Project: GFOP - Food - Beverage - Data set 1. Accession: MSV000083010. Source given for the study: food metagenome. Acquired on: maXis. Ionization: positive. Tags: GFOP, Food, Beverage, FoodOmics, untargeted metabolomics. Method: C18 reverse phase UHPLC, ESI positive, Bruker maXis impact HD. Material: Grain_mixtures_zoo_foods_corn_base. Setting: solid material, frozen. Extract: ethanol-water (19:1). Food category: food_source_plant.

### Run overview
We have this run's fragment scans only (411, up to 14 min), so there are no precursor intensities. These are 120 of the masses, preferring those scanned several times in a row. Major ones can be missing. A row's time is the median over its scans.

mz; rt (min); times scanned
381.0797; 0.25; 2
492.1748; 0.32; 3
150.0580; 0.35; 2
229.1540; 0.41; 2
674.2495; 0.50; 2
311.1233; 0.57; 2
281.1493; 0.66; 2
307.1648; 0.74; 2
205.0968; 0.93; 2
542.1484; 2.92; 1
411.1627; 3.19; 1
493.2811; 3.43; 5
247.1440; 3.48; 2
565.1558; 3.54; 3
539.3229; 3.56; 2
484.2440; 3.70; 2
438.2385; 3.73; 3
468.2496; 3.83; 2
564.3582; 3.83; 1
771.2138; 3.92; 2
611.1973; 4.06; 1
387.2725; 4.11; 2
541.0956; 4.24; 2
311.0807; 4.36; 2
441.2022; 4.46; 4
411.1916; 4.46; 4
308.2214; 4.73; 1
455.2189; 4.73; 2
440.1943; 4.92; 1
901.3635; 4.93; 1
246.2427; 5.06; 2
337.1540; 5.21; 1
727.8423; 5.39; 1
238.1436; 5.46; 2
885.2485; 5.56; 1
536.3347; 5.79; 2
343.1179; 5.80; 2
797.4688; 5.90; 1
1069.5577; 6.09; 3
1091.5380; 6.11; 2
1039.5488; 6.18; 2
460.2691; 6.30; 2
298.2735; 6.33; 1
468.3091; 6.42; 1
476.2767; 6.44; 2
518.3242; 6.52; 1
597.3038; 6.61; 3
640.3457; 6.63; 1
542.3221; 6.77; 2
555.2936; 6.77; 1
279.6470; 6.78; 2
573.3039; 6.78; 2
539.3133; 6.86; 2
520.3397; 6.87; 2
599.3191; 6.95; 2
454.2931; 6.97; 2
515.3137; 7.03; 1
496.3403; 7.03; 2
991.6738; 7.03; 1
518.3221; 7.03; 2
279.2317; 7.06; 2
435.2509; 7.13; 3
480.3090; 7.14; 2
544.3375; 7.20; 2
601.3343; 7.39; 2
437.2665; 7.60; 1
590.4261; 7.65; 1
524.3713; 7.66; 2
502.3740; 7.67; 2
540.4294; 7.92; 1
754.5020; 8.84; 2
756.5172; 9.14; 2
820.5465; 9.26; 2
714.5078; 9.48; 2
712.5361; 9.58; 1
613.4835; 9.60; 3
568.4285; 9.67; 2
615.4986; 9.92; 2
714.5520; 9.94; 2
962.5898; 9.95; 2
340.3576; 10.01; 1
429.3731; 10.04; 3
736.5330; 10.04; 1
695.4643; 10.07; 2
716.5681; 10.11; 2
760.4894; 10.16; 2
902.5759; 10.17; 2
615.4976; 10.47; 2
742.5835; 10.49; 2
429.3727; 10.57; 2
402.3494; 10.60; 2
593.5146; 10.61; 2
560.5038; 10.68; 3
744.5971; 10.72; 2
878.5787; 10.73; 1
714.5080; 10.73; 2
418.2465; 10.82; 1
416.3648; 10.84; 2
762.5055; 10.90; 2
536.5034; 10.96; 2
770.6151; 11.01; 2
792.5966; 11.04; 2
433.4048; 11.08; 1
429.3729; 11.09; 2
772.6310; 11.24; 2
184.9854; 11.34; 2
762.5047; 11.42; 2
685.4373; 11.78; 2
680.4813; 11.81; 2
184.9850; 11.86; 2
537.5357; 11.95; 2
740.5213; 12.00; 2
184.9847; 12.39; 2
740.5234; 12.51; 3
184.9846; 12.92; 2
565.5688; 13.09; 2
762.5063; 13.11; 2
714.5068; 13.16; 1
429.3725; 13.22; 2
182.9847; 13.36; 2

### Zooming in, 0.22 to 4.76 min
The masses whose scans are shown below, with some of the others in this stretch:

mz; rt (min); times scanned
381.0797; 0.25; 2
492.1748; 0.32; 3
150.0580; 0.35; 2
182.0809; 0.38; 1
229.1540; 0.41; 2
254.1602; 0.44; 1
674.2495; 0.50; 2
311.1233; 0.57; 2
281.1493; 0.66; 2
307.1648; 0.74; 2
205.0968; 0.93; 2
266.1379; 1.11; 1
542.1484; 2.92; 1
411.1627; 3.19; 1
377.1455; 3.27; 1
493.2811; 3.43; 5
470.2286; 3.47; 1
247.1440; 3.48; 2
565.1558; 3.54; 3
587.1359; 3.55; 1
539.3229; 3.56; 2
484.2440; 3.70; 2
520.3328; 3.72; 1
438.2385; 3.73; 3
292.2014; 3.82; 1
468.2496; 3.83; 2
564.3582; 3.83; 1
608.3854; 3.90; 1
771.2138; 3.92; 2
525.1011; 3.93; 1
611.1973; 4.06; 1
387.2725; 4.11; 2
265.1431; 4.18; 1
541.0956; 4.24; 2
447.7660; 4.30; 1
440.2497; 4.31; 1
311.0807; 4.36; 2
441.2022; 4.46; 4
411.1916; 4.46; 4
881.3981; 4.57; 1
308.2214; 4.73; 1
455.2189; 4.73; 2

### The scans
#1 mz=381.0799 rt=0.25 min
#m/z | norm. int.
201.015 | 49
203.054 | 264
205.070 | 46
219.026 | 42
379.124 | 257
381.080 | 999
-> Ion formula probably C15H18NaO10+. Confidence 0.90.
Assigned peaks:
201.015: C9H6NaO4+ loss of C6H12O6
203.054: C8H11O6+ loss of C7H7NaO4
205.070: C8H13O6+ loss of C7H5NaO4
219.026: C9H8NaO5+ loss of C6H10O5
381.080: C15H18NaO10+ precursor

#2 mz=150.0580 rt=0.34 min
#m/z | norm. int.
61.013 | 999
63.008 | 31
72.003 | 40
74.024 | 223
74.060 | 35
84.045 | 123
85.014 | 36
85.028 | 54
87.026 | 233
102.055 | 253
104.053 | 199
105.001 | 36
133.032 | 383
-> Best structure, with high confidence: Methionine, CSCCC(N)C(=O)O (C5H11NO2S, [M+H]+). Confidence 0.96.
Structure candidates for C5H11NO2S [M+H]+, most likely first:
Methionine, CSCCC(N)C(=O)O: 96%
none of these: 4%
Assigned peaks:
74.024: C2H4NO2+ loss of C3H8S
84.045: C4H6NO+
85.028: C4H5O2+
87.026: C4H7S+ loss of CH5NO2
102.055: C4H8NO2+ loss of CH4S
104.053: C4H10NS+ loss of CH2O2
133.032: C5H9O2S+ loss of NH3

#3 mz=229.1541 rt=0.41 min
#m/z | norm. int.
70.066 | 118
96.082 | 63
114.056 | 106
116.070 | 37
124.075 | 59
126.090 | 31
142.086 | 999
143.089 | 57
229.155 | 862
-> [M]+ of C11H21N2O3; best candidate, uncertain: Tmap, CC(C(=O)N1CCCC1C(=O)[O-])[N+](C)(C)C. Confidence 0.68.
Structure candidates, most likely first:
Tmap, CC(C(=O)N1CCCC1C(=O)[O-])[N+](C)(C)C as [M]+: 68%
C[N+](C)(C)CCC(=O)N1CCCC1C(=O)O as [M]+ (in silico): 3%
none of these: 29%
Assigned peaks:
70.066: C4H8N+ loss of C7H13NO3
114.056: C5H8NO2+ loss of C6H13NO
124.075: C7H10NO+ loss of C4H11NO2
142.086: C7H12NO2+ loss of C4H9NO
229.155: C11H21N2O3+ precursor

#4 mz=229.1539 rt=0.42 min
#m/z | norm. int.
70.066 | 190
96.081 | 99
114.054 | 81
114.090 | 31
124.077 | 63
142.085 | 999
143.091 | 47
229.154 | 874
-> [M]+ of C11H21N2O3; best candidate, uncertain: Tmap, CC(C(=O)N1CCCC1C(=O)[O-])[N+](C)(C)C. Confidence 0.68.
Structure candidates, most likely first:
Tmap, CC(C(=O)N1CCCC1C(=O)[O-])[N+](C)(C)C as [M]+: 68%
C[N+](C)(C)CCC(=O)N1CCCC1C(=O)O as [M]+ (in silico): 3%
none of these: 29%
Assigned peaks:
70.066: C4H8N+ loss of C7H13NO3
96.081: C6H10N+ loss of C5H11NO3
114.054: C5H8NO2+ loss of C6H13NO
142.085: C7H12NO2+ loss of C4H9NO
229.154: C11H21N2O3+ precursor

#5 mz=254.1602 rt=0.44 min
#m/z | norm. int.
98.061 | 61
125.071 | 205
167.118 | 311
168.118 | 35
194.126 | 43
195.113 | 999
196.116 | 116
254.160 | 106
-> [M+H]+ of C11H19N5O2; a weak lead is Verpacamide A, NC(N)=NCCCC1NC(=O)C2CCCN2C1=O or something close to it. Confidence 0.68. Class: Carboxylic acids and derivatives.
Assigned peaks:
125.071: C6H9N2O+ loss of C5H11N3O
167.118: C9H15N2O+ loss of C2H5N3O
195.113: C10H15N2O2+ loss of CH5N3
254.160: C11H20N5O2+ precursor

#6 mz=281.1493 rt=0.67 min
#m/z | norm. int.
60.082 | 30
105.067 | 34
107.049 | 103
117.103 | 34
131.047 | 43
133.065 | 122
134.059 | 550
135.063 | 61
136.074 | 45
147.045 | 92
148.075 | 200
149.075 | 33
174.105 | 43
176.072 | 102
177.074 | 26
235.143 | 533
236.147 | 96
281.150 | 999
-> Ion formula probably C14H21N2O4+. Confidence 0.90.
Structure candidates for C14H20N2O4 [M+H]+, most likely first:
CCC(C)C(N=Cc1c(CO)cnc(C)c1O)C(=O)O: 17%
Val-Tyr, CC(C)C(N)C(=O)NC(Cc1ccc(O)cc1)C(=O)O: 3%
none of these: 80%
Assigned peaks:
107.049: C7H7O+ loss of C7H14N2O3
117.103: C5H13N2O+ loss of C9H8O3
133.065: C9H9O+ loss of C5H12N2O3
134.059: C8H8NO+ loss of C6H13NO3
148.075: C9H10NO+ loss of C5H11NO3
235.143: C13H19N2O2+ loss of CH2O2
281.150: C14H21N2O4+ precursor

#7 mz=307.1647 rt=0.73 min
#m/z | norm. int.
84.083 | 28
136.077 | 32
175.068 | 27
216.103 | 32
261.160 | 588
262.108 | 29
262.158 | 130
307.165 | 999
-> Formula candidates: C16H23N2O4+ 0.83. If right, neutral C16H22N2O4, [M+H]+. If C16H23N2O4+: assigned ions: 261.160 C15H21N2O2+, 216.103 C13H14NO2+.

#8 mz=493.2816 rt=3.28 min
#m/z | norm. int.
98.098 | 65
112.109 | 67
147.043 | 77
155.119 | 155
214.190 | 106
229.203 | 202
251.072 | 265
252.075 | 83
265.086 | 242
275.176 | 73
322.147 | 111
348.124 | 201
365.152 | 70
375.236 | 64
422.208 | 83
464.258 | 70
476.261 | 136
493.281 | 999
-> Ion formula probably C28H37N4O4+. Confidence 0.70.
Structure candidates for C28H36N4O4 [M+H]+, most likely first:
O=C1C2c3cc(ccc3OC2c2ccc(O)cc2)C2CC(O)=NCCCN1CCCCNCCCN2: 44%
O=C1CC2NCCCNCCCCN(CCCN1)C(=O)C=Cc1ccc(O)c(c1)Oc1ccc2cc1: 7%
O=C1CC2NCCCNCCCCN(CCCN1)C(=O)C1c3c(cccc32)OC1c1ccc(O)cc1: 5%
O=C1CC2NCCCCNCCCN(CCCN1)C(=O)C1c3cc2ccc3OC1c1ccc(O)cc1: 3%
none of these: 41%
Assigned peaks:
214.190: C11H24N3O+
265.086: C17H13O3+
275.176: C16H23N2O2+
348.124: C21H18NO4+ loss of C7H19N3
422.208: C24H28N3O4+ loss of C4H9N
493.281: C28H37N4O4+ precursor

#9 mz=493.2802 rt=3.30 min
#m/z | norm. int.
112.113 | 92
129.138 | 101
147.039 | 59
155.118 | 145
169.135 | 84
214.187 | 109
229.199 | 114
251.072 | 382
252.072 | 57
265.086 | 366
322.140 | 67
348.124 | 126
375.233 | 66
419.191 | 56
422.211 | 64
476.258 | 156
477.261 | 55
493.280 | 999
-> Ion formula probably C28H37N4O4+. A better scan would help confirm this. Confidence 0.69.
Structure candidates for C28H36N4O4 [M+H]+, most likely first:
O=C1C2c3cc(ccc3OC2c2ccc(O)cc2)C2CC(O)=NCCCN1CCCCNCCCN2: 28%
O=C1CC2NCCCNCCCCN(CCCN1)C(=O)C=Cc1ccc(O)c(c1)Oc1ccc2cc1: 5%
O=C1CC2NCCCNCCCCN(CCCN1)C(=O)C1c3c(cccc32)OC1c1ccc(O)cc1: 3%
none of these: 64%
Assigned peaks:
112.113: C7H14N+
129.138: C7H17N2+
147.039: C4H7N2O4+
155.118: C8H15N2O+
265.086: C17H13O3+
322.140: C18H18N4O2+•
348.124: C21H18NO4+ loss of C7H19N3
493.280: C28H37N4O4+ precursor

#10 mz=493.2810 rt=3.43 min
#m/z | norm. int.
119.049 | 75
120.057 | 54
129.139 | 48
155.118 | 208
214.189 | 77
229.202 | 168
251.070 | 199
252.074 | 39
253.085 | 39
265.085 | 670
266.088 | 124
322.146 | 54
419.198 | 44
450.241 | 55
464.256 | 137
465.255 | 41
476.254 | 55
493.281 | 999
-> [M+H]+ of C28H36N4O4; a weak lead is O=C1C2c3cc(ccc3OC2c2ccc(O)cc2)C2CC(O)=NCCCN1CCCCNCCCN2 or something close to it. Confidence 0.51.
Structure candidates for C28H36N4O4 [M+H]+, most likely first:
O=C1C2c3cc(ccc3OC2c2ccc(O)cc2)C2CC(O)=NCCCN1CCCCNCCCN2: 35%
O=C1CC2NCCCNCCCCN(CCCN1)C(=O)C=Cc1ccc(O)c(c1)Oc1ccc2cc1: 12%
O=C1CC2NCCCNCCCCN(CCCN1)C(=O)C1c3c(cccc32)OC1c1ccc(O)cc1: 11%
O=C1CC2NCCCCNCCCN(CCCN1)C(=O)C1c3cc2ccc3OC1c1ccc(O)cc1: 6%
none of these: 36%
Assigned peaks:
119.049: C8H7O+
129.139: C7H17N2+
155.118: C8H15N2O+
229.202: C11H25N4O+
251.070: C16H11O3+
253.085: C16H13O3+
265.085: C17H13O3+
419.198: C25H27N2O4+ loss of C3H10N2
464.256: C27H34N3O4+ loss of CH3N
476.254: C28H34N3O4+ loss of NH3
493.281: C28H37N4O4+ precursor

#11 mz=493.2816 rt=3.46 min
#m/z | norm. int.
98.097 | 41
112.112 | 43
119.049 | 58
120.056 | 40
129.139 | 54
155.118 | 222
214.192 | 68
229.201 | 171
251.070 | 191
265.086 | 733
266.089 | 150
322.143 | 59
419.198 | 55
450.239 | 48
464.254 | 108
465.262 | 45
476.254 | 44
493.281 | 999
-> [M+H]+ of C28H36N4O4; a weak lead is O=C1C2c3cc(ccc3OC2c2ccc(O)cc2)C2CC(O)=NCCCN1CCCCNCCCN2 or something close to it. Confidence 0.51.
Structure candidates for C28H36N4O4 [M+H]+, most likely first:
O=C1C2c3cc(ccc3OC2c2ccc(O)cc2)C2CC(O)=NCCCN1CCCCNCCCN2: 35%
O=C1CC2NCCCNCCCCN(CCCN1)C(=O)C=Cc1ccc(O)c(c1)Oc1ccc2cc1: 12%
O=C1CC2NCCCNCCCCN(CCCN1)C(=O)C1c3c(cccc32)OC1c1ccc(O)cc1: 11%
O=C1CC2NCCCCNCCCN(CCCN1)C(=O)C1c3cc2ccc3OC1c1ccc(O)cc1: 6%
none of these: 36%
Assigned peaks:
112.112: C7H14N+
119.049: C8H7O+
120.056: C6H6N3+
129.139: C7H17N2+
155.118: C8H15N2O+
214.192: C11H24N3O+
229.201: C11H25N4O+
251.070: C16H11O3+
265.086: C17H13O3+
322.143: C20H20NO3+ loss of C8H17N3O
419.198: C25H27N2O4+ loss of C3H10N2
450.239: C26H32N3O4+ loss of C2H5N
464.254: C27H34N3O4+ loss of CH3N
476.254: C28H34N3O4+ loss of NH3
493.281: C28H37N4O4+ precursor

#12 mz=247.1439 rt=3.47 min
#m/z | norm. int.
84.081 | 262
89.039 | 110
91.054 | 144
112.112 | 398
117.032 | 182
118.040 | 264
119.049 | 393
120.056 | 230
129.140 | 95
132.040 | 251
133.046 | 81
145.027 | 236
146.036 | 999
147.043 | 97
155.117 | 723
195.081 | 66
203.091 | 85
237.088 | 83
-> Formula candidates: C14H19N2O2+ 0.78. If C14H19N2O2+: fragment formulas: 155.117 C8H15N2O+, 145.027 C9H5O2+, 119.049 C8H7O+, 112.112 C7H14N+, 91.054 C7H7+, 89.039 C7H5+, 84.081 C5H10N+.

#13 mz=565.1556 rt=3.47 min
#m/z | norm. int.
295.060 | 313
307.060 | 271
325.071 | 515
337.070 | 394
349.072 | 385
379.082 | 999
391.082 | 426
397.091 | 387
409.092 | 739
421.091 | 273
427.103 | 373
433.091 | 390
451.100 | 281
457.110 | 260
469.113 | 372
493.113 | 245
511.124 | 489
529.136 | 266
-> The ion is C26H29O14+. Confidence 1.00.
Assigned peaks:
295.060: C17H11O5+
307.060: C18H11O5+
325.071: C18H13O6+
337.070: C19H13O6+
397.091: C21H17O8+ loss of C5H12O6
421.091: C23H17O8+
427.103: C22H19O9+ loss of C4H10O5
433.091: C24H17O8+
451.100: C24H19O9+
457.110: C23H21O10+ loss of C3H8O4
469.113: C24H21O10+
493.113: C26H21O10+
511.124: C26H23O11+ loss of 3 H2O
529.136: C26H25O12+ loss of 2 H2O

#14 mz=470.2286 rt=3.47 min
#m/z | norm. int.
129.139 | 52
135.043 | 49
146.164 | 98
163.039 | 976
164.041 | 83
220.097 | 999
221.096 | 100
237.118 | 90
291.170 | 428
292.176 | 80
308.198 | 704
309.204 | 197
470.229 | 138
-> [M+H]+ of C25H31N3O6; a weak lead is NCCCN(CCCCNC(=O)C=Cc1ccc(O)c(O)c1)C(=O)C=Cc1ccc(O)c(O)c1 or something close to it. Confidence 0.52.
Assigned peaks:
129.139: C7H17N2+
135.043: C8H7O2+
163.039: C9H7O3+
220.097: C12H14NO3+
221.096: C16H13O+
291.170: C16H23N2O3+ loss of C9H9NO3
470.229: C25H32N3O6+ precursor

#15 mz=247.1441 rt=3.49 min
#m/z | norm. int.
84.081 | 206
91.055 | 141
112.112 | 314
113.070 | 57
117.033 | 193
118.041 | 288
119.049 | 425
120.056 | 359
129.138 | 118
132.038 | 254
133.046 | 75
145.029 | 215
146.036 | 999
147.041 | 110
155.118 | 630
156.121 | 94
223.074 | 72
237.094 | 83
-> Ion formula probably C14H19N2O2+. Another ion of the same compound would help confirm this. Confidence 0.51.
Assigned peaks:
84.081: C5H10N+ loss of C9H9NO2
91.055: C7H7+ loss of C7H12N2O2
112.112: C7H14N+ loss of C7H5NO2
113.070: C5H9N2O+ loss of C9H10O
117.033: C8H5O+ loss of C6H14N2O
118.041: C8H6O+•
119.049: C8H7O+ loss of C6H12N2O
120.056: C8H8O+•
145.029: C9H5O2+ loss of C5H14N2
146.036: C9H6O2+•
155.118: C8H15N2O+ loss of C6H4O

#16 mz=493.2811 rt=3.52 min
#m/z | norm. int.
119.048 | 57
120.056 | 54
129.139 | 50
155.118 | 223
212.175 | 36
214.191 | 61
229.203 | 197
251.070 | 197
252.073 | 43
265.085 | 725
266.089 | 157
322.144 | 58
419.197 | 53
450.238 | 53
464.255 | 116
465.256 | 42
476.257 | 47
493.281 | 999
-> [M+H]+ of C28H36N4O4; a weak lead is O=C1C2c3cc(ccc3OC2c2ccc(O)cc2)C2CC(O)=NCCCN1CCCCNCCCN2 or something close to it. Confidence 0.51.
Structure candidates for C28H36N4O4 [M+H]+, most likely first:
O=C1C2c3cc(ccc3OC2c2ccc(O)cc2)C2CC(O)=NCCCN1CCCCNCCCN2: 35%
O=C1CC2NCCCNCCCCN(CCCN1)C(=O)C=Cc1ccc(O)c(c1)Oc1ccc2cc1: 12%
O=C1CC2NCCCNCCCCN(CCCN1)C(=O)C1c3c(cccc32)OC1c1ccc(O)cc1: 11%
O=C1CC2NCCCCNCCCN(CCCN1)C(=O)C1c3cc2ccc3OC1c1ccc(O)cc1: 6%
none of these: 36%
Assigned peaks:
119.048: C8H7O+
120.056: C6H6N3+
129.139: C7H17N2+
155.118: C8H15N2O+
212.175: C11H22N3O+
214.191: C11H24N3O+
229.203: C11H25N4O+
251.070: C16H11O3+
265.085: C17H13O3+
322.144: C20H20NO3+ loss of C8H17N3O
419.197: C25H27N2O4+ loss of C3H10N2
450.238: C26H32N3O4+ loss of C2H5N
464.255: C27H34N3O4+ loss of CH3N
493.281: C28H37N4O4+ precursor

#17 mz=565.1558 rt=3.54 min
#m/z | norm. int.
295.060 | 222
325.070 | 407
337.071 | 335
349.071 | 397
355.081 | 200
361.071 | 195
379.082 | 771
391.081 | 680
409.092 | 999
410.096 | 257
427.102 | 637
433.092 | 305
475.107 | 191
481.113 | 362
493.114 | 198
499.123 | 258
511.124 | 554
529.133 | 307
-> The ion is C26H29O14+. Confidence 1.00.
Assigned peaks:
295.060: C17H11O5+
325.070: C18H13O6+
337.071: C19H13O6+
355.081: C19H15O7+
427.102: C22H19O9+ loss of C4H10O5
433.092: C24H17O8+
475.107: C19H23O14+ loss of C7H6
481.113: C25H21O10+
493.114: C26H21O10+
499.123: C25H23O11+
511.124: C26H23O11+ loss of 3 H2O
529.133: C26H25O12+ loss of 2 H2O

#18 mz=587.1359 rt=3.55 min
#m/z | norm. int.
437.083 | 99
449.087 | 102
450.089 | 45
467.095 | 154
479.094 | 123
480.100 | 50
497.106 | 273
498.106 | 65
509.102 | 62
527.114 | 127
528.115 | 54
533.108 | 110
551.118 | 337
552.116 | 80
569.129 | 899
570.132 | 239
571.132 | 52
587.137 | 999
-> [M+Na]+ of C26H28O14; best candidate, uncertain: Schaftoside, O=c1cc(-c2ccc(O)cc2)oc2c(C3OCC(O)C(O)C3O)c(O)c(C3OC(CO)C(O)C(O)C3O)c(O)c12. Confidence 0.60. Class: Flavonoids.
Structure candidates for C26H28O14 [M+Na]+, most likely first:
Schaftoside, O=c1cc(-c2ccc(O)cc2)oc2c(C3OCC(O)C(O)C3O)c(O)c(C3OC(CO)C(O)C(O)C3O)c(O)c12: 60%
Isoschaftoside, O=c1cc(-c2ccc(O)cc2)oc2c(C3OC(CO)C(O)C(O)C3O)c(O)c(C3OCC(O)C(O)C3O)c(O)c12: 11%
COc1ccc(-c2cc(=O)c3c(O)c(C4OCC(O)C(O)C4O)c(O)c(C4OCC(O)C(O)C4O)c3o2)cc1O: 3%
none of these: 26%
Assigned peaks:
509.102: C24H22NaO11+ loss of C2H6O3
527.114: C24H24NaO12+ loss of C2H4O2
569.129: C26H26NaO13+ loss of H2O
587.137: C26H28NaO14+ precursor

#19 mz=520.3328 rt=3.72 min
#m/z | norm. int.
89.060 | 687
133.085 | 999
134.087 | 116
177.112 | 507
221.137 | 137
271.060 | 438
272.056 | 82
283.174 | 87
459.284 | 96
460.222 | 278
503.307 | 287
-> [M+NH4]+ of C22H46O12, probably undecaethylene glycol, OCCOCCOCCOCCOCCOCCOCCOCCOCCOCCOCCO.

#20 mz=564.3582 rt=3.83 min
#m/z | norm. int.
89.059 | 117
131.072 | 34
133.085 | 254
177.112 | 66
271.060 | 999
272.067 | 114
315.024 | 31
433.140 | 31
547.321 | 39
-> The ion is C24H54NO13+.

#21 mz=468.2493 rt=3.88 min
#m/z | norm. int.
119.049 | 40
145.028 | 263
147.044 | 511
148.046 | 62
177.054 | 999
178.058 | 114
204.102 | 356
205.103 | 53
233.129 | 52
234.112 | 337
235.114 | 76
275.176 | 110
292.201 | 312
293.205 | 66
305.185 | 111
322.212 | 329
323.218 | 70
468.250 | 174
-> [M+H]+ of C26H33N3O5; a weak lead is COc1cc(C=CC(=O)NCCCCN(CCCN)C(=O)C=Cc2ccc(O)cc2)ccc1O or something close to it. Confidence 0.53. Class: Cinnamic acids and derivatives.
Structure candidates for C26H33N3O5 [M+H]+, most likely first:
COc1cc(C=CC(=O)NCCCCN(CCCN)C(=O)C=Cc2ccc(O)cc2)ccc1O: 12%
COc1cc(C=CC(=O)NCCCCNCCCNC(=O)C=Cc2ccc(O)cc2)ccc1O: 11%
COc1cc(C=CC(=O)N(CCCCN)CCCNC(=O)C=Cc2ccc(O)cc2)ccc1O: 10%
COc1cc(C=CC(=O)NCCCNCCCCNC(=O)C=Cc2ccc(O)cc2)ccc1O: 5%
none of these: 62%
Assigned peaks:
145.028: C9H5O2+
147.044: C9H7O2+
177.054: C10H9O3+
204.102: C12H14NO2+
233.129: C13H17N2O2+
234.112: C13H16NO3+
275.176: C16H23N2O2+ loss of C10H11NO3
292.201: C16H26N3O2+ loss of C10H8O3
305.185: C17H25N2O3+ loss of C9H9NO2
322.212: C17H28N3O3+ loss of C9H6O2
468.250: C26H34N3O5+ precursor

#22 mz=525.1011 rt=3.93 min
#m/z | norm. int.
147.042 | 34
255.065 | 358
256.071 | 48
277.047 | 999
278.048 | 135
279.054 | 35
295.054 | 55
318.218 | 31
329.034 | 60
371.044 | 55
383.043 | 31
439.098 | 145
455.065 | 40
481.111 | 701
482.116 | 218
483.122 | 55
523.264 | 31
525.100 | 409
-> Likely Malonyldaidzin, O=C(O)CC(=O)OCC1OC(Oc2ccc3c(=O)c(-c4ccc(O)cc4)coc3c2)C(O)C(O)C1O or a close isomer (C24H22O12, [M+Na]+). Confidence 0.83.
Structure candidates for C24H22O12 [M+Na]+, most likely first:
Malonyldaidzin, O=C(O)CC(=O)OCC1OC(Oc2ccc3c(=O)c(-c4ccc(O)cc4)coc3c2)C(O)C(O)C1O: 43%
O=C(O)CC(=O)OCC1OC(Oc2cc(O)c3c(=O)c(-c4ccccc4)coc3c2)C(O)C(O)C1O: 7%
none of these: 50%
Assigned peaks:
255.065: C15H11O4+
277.047: C15H10NaO4+
439.098: C21H20NaO9+ loss of C3H2O3
481.111: C23H22NaO10+ loss of CO2
525.100: C24H22NaO12+ precursor

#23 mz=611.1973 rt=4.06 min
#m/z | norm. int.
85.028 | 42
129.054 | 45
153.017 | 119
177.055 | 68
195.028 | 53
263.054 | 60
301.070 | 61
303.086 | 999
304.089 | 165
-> [M+H]+ of C28H34O15; a weak lead is Hesperidin, COc1ccc(C2CC(=O)c3c(O)cc(OC4OC(COC5OC(C)C(O)C(O)C5O)C(O)C(O)C4O)cc3O2)cc1O or something close to it. Confidence 0.52.
Assigned peaks:
85.028: C4H5O2+
129.054: C6H9O3+
153.017: C7H5O4+
177.055: C10H9O3+
195.028: C9H7O5+
263.054: C13H11O6+
301.070: C16H13O6+
303.086: C16H15O6+

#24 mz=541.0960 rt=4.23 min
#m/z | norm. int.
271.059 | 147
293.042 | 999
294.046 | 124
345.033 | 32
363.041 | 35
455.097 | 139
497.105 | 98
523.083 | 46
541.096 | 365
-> Likely Malonylgenistin, O=C(O)CC(=O)OCC1OC(Oc2cc(O)c3c(=O)c(-c4ccc(O)cc4)coc3c2)C(O)C(O)C1O or a close isomer (C24H22O13, [M+Na]+). Confidence 0.75.
Structure candidates for C24H22O13 [M+Na]+, most likely first:
Malonylgenistin, O=C(O)CC(=O)OCC1OC(Oc2cc(O)c3c(=O)c(-c4ccc(O)cc4)coc3c2)C(O)C(O)C1O: 23%
O=C(O)CC(=O)OCC1OC(Oc2cc(O)c3c(=O)cc(-c4ccc(O)cc4)oc3c2)C(O)C(O)C1O: 16%
none of these: 61%
Assigned peaks:
293.042: C15H10NaO5+
455.097: C23H19O10+ loss of CH3NaO3
497.105: C23H22NaO11+ loss of CO2
523.083: C24H20NaO12+ loss of H2O
541.096: C24H22NaO13+ precursor

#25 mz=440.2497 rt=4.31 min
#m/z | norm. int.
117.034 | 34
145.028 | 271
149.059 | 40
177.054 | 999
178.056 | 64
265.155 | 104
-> Ion C19H38NO10+, likely [M+NH4]+ of C19H34O10; structure open. A better scan would help confirm this. Confidence 0.89.
Assigned peaks:
145.028: C9H5O2+
149.059: C9H9O2+
177.054: C10H9O3+

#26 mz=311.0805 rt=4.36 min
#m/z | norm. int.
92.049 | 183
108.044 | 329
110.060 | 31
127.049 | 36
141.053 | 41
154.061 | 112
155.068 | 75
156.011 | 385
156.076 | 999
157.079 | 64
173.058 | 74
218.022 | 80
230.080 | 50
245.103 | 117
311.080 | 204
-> [M+H]+ of C12H14N4O4S, probably Sulfadimethoxine, COc1cc(NS(=O)(=O)c2ccc(N)cc2)nc(OC)n1. Confidence 0.79.
Structure candidates for C12H14N4O4S [M+H]+, most likely first:
Sulfadimethoxine, COc1cc(NS(=O)(=O)c2ccc(N)cc2)nc(OC)n1: 79%
sulphamoprine, COc1cc(OC)nc(NS(=O)(=O)c2ccc(N)cc2)n1: 9%
Sulfadoxine, COc1ncnc(NS(=O)(=O)c2ccc(N)cc2)c1OC: 5%
none of these: 7%
Assigned peaks:
92.049: C6H6N+ from *c1ccc(N)cc1
108.044: C6H6NO+
154.061: C6H8N3O2+ from *Nc1cc(OC)nc(OC)n1
156.011: C6H6NO2S+ from *S(=O)(=O)c1ccc(N)cc1
156.076: C6H10N3O2+ from *Nc1cc(OC)nc(OC)n1
218.022: C6H8N3O4S+ from *S(=O)(=O)Nc1cc(OC)nc(OC)n1
245.103: C12H13N4O2+ loss of H2O2S
311.080: C12H15N4O4S+ precursor

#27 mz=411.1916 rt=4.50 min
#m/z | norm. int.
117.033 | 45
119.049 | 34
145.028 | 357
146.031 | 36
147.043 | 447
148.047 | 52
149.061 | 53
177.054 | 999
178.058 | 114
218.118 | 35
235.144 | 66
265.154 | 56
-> [M+H]+ of C23H26N2O5, probably COc1cc(C=CC(=O)NCCCCNC(=O)C=Cc2ccc(O)cc2)ccc1O. Confidence 0.72.
Structure candidates for C23H26N2O5 [M+H]+, most likely first:
COc1cc(C=CC(=O)NCCCCNC(=O)C=Cc2ccc(O)cc2)ccc1O: 72%
Coumaroyl feruloylputrescine, COc1cc(C=CC(=O)N(CCCCN)C(=O)C=Cc2ccc(O)cc2)ccc1O: 4%
none of these: 24%
Assigned peaks:
117.033: C8H5O+
145.028: C9H5O2+
147.043: C9H7O2+ coumaroyl acylium
177.054: C10H9O3+ feruloyl acylium
235.144: C13H19N2O2+ from *NCCCCNC(=O)C=Cc1ccc(O)cc1
265.154: C14H21N2O3+ loss of C9H6O2

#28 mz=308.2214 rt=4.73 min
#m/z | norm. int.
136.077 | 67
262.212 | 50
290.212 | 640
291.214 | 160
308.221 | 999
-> The ion is C18H30NO3+. A better scan would help confirm this. Confidence 0.96.
Assigned peaks:
290.212: C18H28NO2+ loss of H2O
308.221: C18H30NO3+ precursor

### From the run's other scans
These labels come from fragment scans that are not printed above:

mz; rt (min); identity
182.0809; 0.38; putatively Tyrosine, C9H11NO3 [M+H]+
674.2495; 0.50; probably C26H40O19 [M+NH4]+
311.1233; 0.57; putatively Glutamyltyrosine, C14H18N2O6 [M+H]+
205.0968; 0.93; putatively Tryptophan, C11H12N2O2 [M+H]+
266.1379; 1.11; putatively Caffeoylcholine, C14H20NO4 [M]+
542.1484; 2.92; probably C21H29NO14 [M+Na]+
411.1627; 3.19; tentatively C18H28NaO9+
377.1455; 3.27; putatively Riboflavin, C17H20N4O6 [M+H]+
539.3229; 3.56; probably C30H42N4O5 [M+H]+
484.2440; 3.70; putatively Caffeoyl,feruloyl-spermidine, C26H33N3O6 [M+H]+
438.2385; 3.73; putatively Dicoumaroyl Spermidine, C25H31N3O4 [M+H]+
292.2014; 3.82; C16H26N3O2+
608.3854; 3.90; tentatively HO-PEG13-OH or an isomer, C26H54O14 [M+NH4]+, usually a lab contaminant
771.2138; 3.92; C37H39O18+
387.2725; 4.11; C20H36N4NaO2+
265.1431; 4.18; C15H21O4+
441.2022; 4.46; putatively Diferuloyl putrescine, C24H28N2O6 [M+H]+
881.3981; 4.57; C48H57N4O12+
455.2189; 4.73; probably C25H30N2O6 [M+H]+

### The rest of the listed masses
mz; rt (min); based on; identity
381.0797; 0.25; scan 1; tentatively C15H18NaO10+
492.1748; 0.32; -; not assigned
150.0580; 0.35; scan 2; Methionine, C5H11NO2S [M+H]+
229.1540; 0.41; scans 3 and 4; tentatively Tmap, C11H21N2O3 [M]+
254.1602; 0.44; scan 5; tentatively Verpacamide A or an isomer, C11H19N5O2 [M+H]+
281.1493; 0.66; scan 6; tentatively C14H21N2O4+
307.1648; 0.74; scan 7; not assigned
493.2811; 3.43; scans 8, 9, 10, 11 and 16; tentatively O=C1C2c3cc(ccc3OC2c2ccc(O)cc2)C2CC(O)=NCCCN1CCCCNCCCN2 or an isomer, C28H36N4O4 [M+H]+
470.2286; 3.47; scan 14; tentatively NCCCN(CCCCNC(=O)C=Cc1ccc(O)c(O)c1)C(=O)C=Cc1ccc(O)c(O)c1 or an isomer, C25H31N3O6 [M+H]+
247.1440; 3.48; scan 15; tentatively C14H19N2O2+
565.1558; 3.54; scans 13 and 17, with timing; probably [M+H]+ of the molecule that gives 587.1359 (tentatively Schaftoside)
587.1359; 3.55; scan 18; tentatively Schaftoside, C26H28O14 [M+Na]+
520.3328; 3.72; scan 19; likely undecaethylene glycol, C22H46O12 [M+NH4]+, usually a lab contaminant
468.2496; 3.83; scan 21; tentatively COc1cc(C=CC(=O)NCCCCN(CCCN)C(=O)C=Cc2ccc(O)cc2)ccc1O or an isomer, C26H33N3O5 [M+H]+
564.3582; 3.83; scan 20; probably C24H54NO13+
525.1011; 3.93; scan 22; likely Malonyldaidzin or an isomer, C24H22O12 [M+Na]+
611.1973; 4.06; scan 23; tentatively Hesperidin or an isomer, C28H34O15 [M+H]+
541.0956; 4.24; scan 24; likely Malonylgenistin or an isomer, C24H22O13 [M+Na]+
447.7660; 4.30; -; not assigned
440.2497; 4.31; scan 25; probably C19H34O10 [M+NH4]+
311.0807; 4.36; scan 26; likely Sulfadimethoxine, C12H14N4O4S [M+H]+, often an added standard
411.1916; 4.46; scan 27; likely COc1cc(C=CC(=O)NCCCCNC(=O)C=Cc2ccc(O)cc2)ccc1O, C23H26N2O5 [M+H]+
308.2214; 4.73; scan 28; probably C18H30NO3+

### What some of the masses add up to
- At 3.55 min, 2 masses probably come from one molecule, tentatively Schaftoside (C26H28O14): 587.1359 [M+Na]+ and 565.1558 [M+H]+.